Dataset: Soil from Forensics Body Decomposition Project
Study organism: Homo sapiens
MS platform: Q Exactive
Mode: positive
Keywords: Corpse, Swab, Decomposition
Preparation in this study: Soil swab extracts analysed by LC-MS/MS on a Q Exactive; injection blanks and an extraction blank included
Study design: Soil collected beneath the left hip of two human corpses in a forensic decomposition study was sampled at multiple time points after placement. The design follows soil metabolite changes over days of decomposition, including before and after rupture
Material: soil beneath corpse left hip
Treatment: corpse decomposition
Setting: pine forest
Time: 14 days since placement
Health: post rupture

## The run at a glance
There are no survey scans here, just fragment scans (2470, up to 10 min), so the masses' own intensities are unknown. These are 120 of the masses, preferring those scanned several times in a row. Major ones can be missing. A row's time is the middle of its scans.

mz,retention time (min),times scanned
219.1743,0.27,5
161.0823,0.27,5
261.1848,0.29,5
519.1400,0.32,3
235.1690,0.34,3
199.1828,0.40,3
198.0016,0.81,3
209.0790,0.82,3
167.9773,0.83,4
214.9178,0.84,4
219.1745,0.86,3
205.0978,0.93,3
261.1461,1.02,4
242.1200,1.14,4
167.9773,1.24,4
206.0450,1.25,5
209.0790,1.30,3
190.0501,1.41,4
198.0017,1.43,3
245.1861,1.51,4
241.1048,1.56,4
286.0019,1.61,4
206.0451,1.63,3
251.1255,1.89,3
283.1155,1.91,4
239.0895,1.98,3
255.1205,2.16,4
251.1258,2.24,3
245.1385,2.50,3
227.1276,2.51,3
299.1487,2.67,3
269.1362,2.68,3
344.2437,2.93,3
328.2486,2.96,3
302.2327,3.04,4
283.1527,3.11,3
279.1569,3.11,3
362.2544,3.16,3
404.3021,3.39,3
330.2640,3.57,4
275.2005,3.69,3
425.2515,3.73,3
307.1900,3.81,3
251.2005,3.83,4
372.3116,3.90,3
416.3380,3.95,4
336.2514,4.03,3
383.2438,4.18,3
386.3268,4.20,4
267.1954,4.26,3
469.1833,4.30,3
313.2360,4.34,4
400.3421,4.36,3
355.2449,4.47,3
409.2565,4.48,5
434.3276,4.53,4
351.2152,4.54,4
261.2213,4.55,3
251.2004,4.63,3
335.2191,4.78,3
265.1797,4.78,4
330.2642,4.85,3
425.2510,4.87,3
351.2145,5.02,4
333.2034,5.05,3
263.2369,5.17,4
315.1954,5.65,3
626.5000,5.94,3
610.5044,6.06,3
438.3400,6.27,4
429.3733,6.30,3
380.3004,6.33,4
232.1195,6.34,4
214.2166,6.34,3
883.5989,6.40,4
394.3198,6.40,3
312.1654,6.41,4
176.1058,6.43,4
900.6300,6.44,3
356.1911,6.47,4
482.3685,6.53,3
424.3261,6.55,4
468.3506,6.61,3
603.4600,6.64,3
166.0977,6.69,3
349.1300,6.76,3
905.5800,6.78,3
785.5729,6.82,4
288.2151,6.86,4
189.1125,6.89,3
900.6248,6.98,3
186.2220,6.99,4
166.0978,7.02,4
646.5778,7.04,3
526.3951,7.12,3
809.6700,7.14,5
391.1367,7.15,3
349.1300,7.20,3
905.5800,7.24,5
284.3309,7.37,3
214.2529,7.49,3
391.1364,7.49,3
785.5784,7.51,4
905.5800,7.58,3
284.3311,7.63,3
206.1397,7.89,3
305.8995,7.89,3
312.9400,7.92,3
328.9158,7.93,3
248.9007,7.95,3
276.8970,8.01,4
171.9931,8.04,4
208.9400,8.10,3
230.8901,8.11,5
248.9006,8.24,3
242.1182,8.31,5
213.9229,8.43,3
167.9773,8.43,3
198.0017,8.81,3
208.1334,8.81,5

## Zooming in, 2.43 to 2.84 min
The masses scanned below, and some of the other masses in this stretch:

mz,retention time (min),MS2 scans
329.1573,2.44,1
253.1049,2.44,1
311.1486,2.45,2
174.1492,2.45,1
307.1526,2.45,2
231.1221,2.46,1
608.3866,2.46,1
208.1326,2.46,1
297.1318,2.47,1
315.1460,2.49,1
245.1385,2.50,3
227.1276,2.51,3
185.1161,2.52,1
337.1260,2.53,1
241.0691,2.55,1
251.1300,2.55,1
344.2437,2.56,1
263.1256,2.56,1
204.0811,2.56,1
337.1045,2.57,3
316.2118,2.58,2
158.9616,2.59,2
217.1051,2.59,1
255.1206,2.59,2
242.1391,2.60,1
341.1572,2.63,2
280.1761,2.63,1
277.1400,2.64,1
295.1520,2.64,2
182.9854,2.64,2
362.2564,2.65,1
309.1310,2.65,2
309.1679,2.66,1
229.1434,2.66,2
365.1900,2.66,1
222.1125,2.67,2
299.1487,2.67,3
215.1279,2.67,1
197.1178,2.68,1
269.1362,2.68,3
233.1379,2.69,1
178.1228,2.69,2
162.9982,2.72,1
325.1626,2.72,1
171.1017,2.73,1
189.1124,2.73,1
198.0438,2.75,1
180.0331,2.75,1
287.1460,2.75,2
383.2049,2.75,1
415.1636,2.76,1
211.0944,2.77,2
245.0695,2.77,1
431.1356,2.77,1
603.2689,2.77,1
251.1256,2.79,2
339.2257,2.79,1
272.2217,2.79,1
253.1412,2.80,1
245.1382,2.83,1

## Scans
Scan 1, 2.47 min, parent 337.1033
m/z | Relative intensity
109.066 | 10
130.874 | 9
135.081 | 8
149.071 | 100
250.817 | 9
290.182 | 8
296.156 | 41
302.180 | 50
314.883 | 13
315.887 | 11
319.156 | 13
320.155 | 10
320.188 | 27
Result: Small ions: 135.081 C9H11O+, 109.066 C7H9O+.

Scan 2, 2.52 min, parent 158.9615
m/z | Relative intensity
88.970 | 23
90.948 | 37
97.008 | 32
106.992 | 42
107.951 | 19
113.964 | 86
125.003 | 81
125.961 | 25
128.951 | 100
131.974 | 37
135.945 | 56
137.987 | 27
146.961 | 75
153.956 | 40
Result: Reads as salt cluster ion.

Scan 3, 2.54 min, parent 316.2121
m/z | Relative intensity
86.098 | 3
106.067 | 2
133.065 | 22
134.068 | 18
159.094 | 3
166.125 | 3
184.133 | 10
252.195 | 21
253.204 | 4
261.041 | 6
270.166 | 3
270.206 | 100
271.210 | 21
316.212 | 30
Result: Likely formula C16H29NO5 ([M+H]+, ion C16H30NO5+).
Peak formulas, by exact mass:
- 133.065 C9H9O+
- 184.133 C10H18NO2+ loss of C6H12O3
- 252.195 C15H26NO2+ loss of CH2O2 + H2O
- 270.206 C15H28NO3+ loss of CH2O2
- 316.212 C16H30NO5+ (precursor)

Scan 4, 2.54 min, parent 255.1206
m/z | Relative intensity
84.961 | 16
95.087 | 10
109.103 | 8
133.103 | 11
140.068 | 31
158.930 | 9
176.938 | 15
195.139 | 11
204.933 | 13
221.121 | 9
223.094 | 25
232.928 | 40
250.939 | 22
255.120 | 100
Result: Losses from the precursor: CH4O to 223.094.

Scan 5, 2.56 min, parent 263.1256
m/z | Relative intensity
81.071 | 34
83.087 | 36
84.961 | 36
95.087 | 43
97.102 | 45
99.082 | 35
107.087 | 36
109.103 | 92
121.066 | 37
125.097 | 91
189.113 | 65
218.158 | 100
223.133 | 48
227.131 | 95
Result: Small ions: 107.087 C8H11+, 95.087 C7H11+, 81.071 C6H9+.

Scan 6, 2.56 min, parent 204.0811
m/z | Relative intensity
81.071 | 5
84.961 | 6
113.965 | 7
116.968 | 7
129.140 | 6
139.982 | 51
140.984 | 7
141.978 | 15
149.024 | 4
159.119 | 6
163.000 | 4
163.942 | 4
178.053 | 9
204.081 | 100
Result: Not annotated.

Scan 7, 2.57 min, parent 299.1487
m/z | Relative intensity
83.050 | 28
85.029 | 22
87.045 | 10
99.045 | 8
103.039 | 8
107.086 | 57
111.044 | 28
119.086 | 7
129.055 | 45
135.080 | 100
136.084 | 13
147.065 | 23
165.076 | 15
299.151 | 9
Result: Likely formula C15H22O6 ([M+H]+, ion C15H23O6+).
Peak formulas, by exact mass:
- 83.050 C5H7O+
- 85.029 C4H5O2+
- 87.045 C4H7O2+
- 103.039 C4H7O3+ loss of C11H16O3
- 107.086 C8H11+ loss of C7H12O6
- 111.044 C6H7O2+ loss of C9H16O4
- 119.086 C9H11+ loss of C6H12O6
- 129.055 C6H9O3+ loss of C9H14O3
- 135.080 C9H11O+ loss of C6H12O5
- 147.065 C6H11O4+ loss of C9H12O2
- 165.076 C6H13O5+ loss of C9H10O
- 299.151 C15H23O6+ (precursor)
Ranked candidates for C15H22O6 [M+H]+:
- 0.17 Cc1ccc(C2OCC(O)C(C(O)C(O)CO)O2)cc1C
- 0.08 Cc1ccc(C2OC(CO)C(O)C(C(O)CO)O2)cc1C
- 0.06 Cc1ccc(C2OCC(O)C(C(O)C(O)CO)O2)c(C)c1
- 0.69 none of these

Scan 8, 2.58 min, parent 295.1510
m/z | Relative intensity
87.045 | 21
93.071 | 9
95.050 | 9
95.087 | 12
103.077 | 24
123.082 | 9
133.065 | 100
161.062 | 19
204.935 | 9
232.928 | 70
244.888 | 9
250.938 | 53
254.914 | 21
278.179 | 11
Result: Small ions: 95.087 C7H11+, 95.050 C6H7O+, 93.071 C7H9+.

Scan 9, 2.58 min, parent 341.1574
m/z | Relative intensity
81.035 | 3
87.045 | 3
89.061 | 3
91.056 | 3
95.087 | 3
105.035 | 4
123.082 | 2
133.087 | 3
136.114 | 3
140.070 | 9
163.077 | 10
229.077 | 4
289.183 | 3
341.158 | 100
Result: Ion formula probably C15H26NaO7+. This spectrum alone may not be enough to confirm it.

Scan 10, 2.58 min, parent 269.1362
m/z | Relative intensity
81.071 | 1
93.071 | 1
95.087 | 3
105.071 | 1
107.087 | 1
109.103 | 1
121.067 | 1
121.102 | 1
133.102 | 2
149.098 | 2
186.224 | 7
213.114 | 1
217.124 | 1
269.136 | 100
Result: Small ions: 107.087 C8H11+, 105.071 C8H9+, 93.071 C7H9+, 81.071 C6H9+.

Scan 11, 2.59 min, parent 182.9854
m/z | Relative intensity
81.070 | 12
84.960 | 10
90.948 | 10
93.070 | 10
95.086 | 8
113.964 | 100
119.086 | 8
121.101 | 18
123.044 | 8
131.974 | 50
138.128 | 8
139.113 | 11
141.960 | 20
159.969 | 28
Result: Reads as inorganic or metal-containing ion. This scan alone may not settle the call.

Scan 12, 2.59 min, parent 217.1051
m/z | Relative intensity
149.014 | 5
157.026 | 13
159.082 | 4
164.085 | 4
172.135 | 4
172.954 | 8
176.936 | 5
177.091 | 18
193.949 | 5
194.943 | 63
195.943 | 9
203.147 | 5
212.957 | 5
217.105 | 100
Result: Reads as inorganic or metal-containing ion. This scan alone may not settle the call.

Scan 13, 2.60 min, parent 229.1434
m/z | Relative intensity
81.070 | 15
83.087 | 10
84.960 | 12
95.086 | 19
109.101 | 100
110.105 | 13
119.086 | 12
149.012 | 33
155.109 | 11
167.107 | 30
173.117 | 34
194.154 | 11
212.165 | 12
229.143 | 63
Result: Ion formula probably C12H21O4+.
Peak formulas, by exact mass:
- 81.070 C6H9+ loss of C6H12O4
- 95.086 C7H11+ loss of C5H10O4
- 109.101 C8H13+ loss of C4H8O4
- 119.086 C9H11+
- 167.107 C10H15O2+ loss of C2H6O2
- 173.117 C9H17O3+ loss of C3H4O
- 229.143 C12H21O4+ (precursor)
Ranked candidates for C12H20O4 [M+H]+:
- 0.15 COC(=O)C1CCC(C)(C(=O)OC)C1(C)C
- 0.03 dimethyl 1,2-dimethylcyclohexane-1,4-dicarboxylate, COC(=O)C1CCC(C)(C(=O)OC)C(C)C1
- 0.82 none of these

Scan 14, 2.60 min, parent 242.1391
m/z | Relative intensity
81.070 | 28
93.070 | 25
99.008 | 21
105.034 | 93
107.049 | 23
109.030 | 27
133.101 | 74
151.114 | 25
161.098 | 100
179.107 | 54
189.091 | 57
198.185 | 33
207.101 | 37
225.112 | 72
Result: The ion is C12H20NO4+.
Peak formulas, by exact mass:
- 81.070 C6H9+ loss of C6H11NO4
- 93.070 C7H9+ loss of C5H11NO4
- 99.008 C4H3O3+ loss of C8H17NO
- 105.034 C7H5O+
- 107.049 C7H7O+ loss of C5H13NO3
- 179.107 C11H15O2+ loss of CH5NO2
- 189.091 C12H13O2+ loss of 2 H2O + NH3
- 207.101 C12H15O3+ loss of H2O + NH3
- 225.112 C12H17O4+ loss of NH3

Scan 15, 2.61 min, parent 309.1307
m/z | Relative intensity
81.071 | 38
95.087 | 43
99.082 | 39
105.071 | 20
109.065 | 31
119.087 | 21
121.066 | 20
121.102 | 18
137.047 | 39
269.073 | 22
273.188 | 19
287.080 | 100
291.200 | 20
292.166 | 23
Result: Small ions: 121.066 C8H9O+, 119.087 C9H11+, 109.065 C7H9O+, 105.071 C8H9+, 81.071 C6H9+.

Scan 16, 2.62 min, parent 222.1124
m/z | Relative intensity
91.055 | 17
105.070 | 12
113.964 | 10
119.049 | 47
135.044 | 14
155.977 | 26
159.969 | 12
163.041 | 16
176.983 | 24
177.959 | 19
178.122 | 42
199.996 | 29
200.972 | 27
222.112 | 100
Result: The ion is C12H16NO3+.

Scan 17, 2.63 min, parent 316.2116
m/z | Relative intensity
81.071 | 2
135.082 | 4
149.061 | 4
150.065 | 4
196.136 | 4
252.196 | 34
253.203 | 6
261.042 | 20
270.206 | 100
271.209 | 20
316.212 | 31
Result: Likely formula C16H29NO5 ([M+H]+, ion C16H30NO5+).
Peak formulas, by exact mass:
- 252.196 C15H26NO2+ loss of CH2O2 + H2O
- 270.206 C15H28NO3+ loss of CH2O2
- 316.212 C16H30NO5+ (precursor)

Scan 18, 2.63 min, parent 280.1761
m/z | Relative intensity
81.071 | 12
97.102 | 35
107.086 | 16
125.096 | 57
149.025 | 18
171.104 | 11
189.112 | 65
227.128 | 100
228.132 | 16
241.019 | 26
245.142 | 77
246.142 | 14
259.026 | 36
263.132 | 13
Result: Losses from the precursor: C3H9NO2 to 189.112. Small ions: 97.102 C7H13+.

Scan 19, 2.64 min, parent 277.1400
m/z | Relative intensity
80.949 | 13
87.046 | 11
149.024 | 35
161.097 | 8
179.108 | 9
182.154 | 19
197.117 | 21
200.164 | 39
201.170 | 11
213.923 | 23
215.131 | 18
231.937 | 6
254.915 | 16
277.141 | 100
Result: Unassigned.

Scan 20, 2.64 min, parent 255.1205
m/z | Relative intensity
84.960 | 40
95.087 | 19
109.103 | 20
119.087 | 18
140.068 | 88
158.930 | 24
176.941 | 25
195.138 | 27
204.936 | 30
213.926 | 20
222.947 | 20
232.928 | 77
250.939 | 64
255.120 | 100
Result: The ion is C11H20NaO5+. Another ion of the same compound would help confirm this. Much of the strong signal is not assigned to this ion.

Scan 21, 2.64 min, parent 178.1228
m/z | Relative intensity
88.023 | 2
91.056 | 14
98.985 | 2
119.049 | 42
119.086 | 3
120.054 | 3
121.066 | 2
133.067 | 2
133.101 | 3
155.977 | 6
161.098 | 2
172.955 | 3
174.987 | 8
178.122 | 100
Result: The ion is C11H16NO+.
Peak formulas, by exact mass:
- 119.049 C8H7O+ loss of C3H9N
- 119.086 C9H11+ loss of C2H5NO
- 178.122 C11H16NO+ (precursor)

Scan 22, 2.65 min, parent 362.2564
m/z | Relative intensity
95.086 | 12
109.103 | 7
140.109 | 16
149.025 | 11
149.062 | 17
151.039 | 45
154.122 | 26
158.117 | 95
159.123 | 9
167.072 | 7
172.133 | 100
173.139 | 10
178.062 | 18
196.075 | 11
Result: Ion formula probably C18H36NO6+. This spectrum alone may not be enough to confirm it.
Peak formulas, by exact mass:
- 95.086 C7H11+
- 151.039 C8H7O3+
- 154.122 C9H16NO+
- 158.117 C8H16NO2+
- 172.133 C9H18NO2+ loss of C9H18O4
- 178.062 C10H10O3+•

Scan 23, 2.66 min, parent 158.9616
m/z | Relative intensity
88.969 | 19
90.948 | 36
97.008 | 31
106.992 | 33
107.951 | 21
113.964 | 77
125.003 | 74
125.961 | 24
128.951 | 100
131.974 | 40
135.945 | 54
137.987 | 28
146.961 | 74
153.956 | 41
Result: Reads as salt cluster ion.

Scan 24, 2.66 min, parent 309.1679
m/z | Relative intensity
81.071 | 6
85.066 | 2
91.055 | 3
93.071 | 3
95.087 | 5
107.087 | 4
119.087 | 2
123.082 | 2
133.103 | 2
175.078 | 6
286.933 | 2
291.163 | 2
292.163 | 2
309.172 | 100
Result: Ion formula probably C17H25O5+. Another ion of the same compound would help confirm this.

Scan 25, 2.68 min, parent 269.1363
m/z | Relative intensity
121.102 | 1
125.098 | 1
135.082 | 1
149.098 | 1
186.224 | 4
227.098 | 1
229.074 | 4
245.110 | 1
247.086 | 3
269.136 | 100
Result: No confident match or formula.

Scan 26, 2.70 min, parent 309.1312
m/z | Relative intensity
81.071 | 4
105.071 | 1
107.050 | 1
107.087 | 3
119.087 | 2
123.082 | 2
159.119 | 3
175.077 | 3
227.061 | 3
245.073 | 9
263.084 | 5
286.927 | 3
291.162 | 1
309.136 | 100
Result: Small ions: 123.082 C8H11O+, 119.087 C9H11+, 107.050 C7H7O+, 105.071 C8H9+.

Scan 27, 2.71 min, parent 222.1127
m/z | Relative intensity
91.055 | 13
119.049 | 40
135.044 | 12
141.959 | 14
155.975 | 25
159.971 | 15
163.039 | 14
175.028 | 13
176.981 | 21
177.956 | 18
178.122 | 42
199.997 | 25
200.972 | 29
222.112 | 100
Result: The ion is C12H16NO3+.

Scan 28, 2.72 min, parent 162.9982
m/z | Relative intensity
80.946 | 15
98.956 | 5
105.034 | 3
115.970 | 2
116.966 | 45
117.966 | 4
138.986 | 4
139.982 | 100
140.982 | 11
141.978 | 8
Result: Reads as inorganic or metal-containing ion.

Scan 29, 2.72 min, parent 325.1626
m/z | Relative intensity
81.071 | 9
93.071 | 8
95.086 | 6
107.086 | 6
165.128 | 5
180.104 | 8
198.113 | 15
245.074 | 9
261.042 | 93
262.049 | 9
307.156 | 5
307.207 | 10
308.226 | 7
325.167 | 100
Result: Small ions: 107.086 C8H11+, 95.086 C7H11+.

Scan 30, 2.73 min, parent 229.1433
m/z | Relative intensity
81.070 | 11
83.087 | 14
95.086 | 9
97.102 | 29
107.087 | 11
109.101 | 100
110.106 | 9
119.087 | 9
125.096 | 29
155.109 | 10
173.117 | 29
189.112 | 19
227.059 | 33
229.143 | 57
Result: Likely formula C12H20O4 ([M+H]+, ion C12H21O4+).
Peak formulas, by exact mass:
- 81.070 C6H9+ loss of C6H12O4
- 95.086 C7H11+ loss of C5H10O4
- 97.102 C7H13+ loss of C5H8O4
- 109.101 C8H13+ loss of C4H8O4
- 125.096 C8H13O+ loss of C4H8O3
- 173.117 C9H17O3+ loss of C3H4O
- 189.112 C9H17O4+ loss of C3H4
- 229.143 C12H21O4+ (precursor)

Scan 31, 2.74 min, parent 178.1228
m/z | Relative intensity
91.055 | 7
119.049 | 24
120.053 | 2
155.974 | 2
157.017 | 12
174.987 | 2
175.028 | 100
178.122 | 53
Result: Ion formula probably C11H16NO+. Much of the strong signal is not assigned to this ion.

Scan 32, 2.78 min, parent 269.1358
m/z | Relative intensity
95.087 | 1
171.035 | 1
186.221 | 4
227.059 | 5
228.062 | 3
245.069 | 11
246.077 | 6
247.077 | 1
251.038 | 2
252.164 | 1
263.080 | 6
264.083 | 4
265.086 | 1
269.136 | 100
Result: Small ions: 95.087 C7H11+.

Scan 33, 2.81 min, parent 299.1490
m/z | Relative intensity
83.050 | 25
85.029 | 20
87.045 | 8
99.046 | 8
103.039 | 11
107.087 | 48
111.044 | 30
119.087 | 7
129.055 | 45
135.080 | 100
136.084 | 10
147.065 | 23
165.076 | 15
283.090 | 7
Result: Likely formula C15H22O6 ([M+H]+, ion C15H23O6+).
Peak formulas, by exact mass:
- 83.050 C5H7O+
- 85.029 C4H5O2+
- 103.039 C4H7O3+ loss of C11H16O3
- 111.044 C6H7O2+ loss of C9H16O4
- 129.055 C6H9O3+ loss of C9H14O3
- 135.080 C9H11O+ loss of C6H12O5
- 147.065 C6H11O4+ loss of C9H12O2
- 165.076 C6H13O5+ loss of C9H10O
Ranked candidates for C15H22O6 [M+H]+:
- 0.17 Cc1ccc(C2OCC(O)C(C(O)C(O)CO)O2)cc1C
- 0.08 Cc1ccc(C2OC(CO)C(O)C(C(O)CO)O2)cc1C
- 0.06 Cc1ccc(C2OCC(O)C(C(O)C(O)CO)O2)c(C)c1
- 0.69 none of these

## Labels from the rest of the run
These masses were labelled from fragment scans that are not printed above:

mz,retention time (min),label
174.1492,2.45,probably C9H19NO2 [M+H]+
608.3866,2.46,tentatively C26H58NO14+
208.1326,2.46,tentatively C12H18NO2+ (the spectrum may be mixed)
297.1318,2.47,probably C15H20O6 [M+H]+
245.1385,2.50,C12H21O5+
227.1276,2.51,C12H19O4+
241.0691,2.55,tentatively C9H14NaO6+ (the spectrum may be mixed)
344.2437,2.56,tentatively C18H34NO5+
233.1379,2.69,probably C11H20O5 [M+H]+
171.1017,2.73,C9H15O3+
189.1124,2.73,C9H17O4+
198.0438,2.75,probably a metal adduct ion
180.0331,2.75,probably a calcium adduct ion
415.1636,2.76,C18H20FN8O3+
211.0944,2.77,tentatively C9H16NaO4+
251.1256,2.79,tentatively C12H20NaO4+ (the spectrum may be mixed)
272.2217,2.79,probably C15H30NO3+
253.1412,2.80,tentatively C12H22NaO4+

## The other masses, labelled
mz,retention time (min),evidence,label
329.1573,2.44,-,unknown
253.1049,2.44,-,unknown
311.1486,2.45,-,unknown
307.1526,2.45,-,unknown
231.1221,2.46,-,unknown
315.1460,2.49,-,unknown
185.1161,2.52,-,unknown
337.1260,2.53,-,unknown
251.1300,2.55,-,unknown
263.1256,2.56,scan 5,unknown
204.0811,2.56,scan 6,unknown
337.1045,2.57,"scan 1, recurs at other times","unknown (perhaps background, or a peak's tail)"
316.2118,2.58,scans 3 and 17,probably C16H29NO5 [M+H]+
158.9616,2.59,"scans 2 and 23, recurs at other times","probably a salt cluster ion (perhaps background, or a peak's tail)"
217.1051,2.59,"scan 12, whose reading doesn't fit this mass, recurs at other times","unknown (perhaps background, or a peak's tail)"
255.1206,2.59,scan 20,probably C11H20NaO5+ (the spectrum may be mixed)
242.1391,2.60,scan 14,C12H20NO4+
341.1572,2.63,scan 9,tentatively C15H26NaO7+
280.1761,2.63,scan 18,unknown
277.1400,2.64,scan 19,unknown
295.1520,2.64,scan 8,unknown
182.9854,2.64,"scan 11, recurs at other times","probably an inorganic or metal-containing ion (perhaps background, or a peak's tail)"
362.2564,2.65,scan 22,tentatively C18H36NO6+
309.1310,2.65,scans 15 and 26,unknown
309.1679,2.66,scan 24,tentatively C17H25O5+
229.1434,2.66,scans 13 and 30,probably C12H20O4 [M+H]+
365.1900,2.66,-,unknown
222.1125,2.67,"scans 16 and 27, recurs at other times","probably C12H16NO3+ (perhaps background, or a peak's tail)"
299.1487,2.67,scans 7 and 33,probably C15H22O6 [M+H]+
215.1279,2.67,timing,probably [M+H-H2O]+ of the molecule that gives 233.1379 (C11H20O5)
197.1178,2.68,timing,probably [M+H-2H2O]+ of the molecule that gives 233.1379 (C11H20O5)
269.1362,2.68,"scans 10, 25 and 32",unknown
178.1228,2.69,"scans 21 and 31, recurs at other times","C11H16NO+ (perhaps background, or a peak's tail)"
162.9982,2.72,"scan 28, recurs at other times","probably an inorganic or metal-containing ion (perhaps background, or a peak's tail)"
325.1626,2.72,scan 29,unknown
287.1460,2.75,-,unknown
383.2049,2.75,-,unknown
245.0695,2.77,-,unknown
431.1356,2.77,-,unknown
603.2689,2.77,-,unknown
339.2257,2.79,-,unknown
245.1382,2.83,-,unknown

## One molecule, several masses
- At 2.69 min, 3 masses probably come from one molecule, C11H20O5: 233.1379 [M+H]+, 215.1279 [M+H-H2O]+ and 197.1178 [M+H-2H2O]+.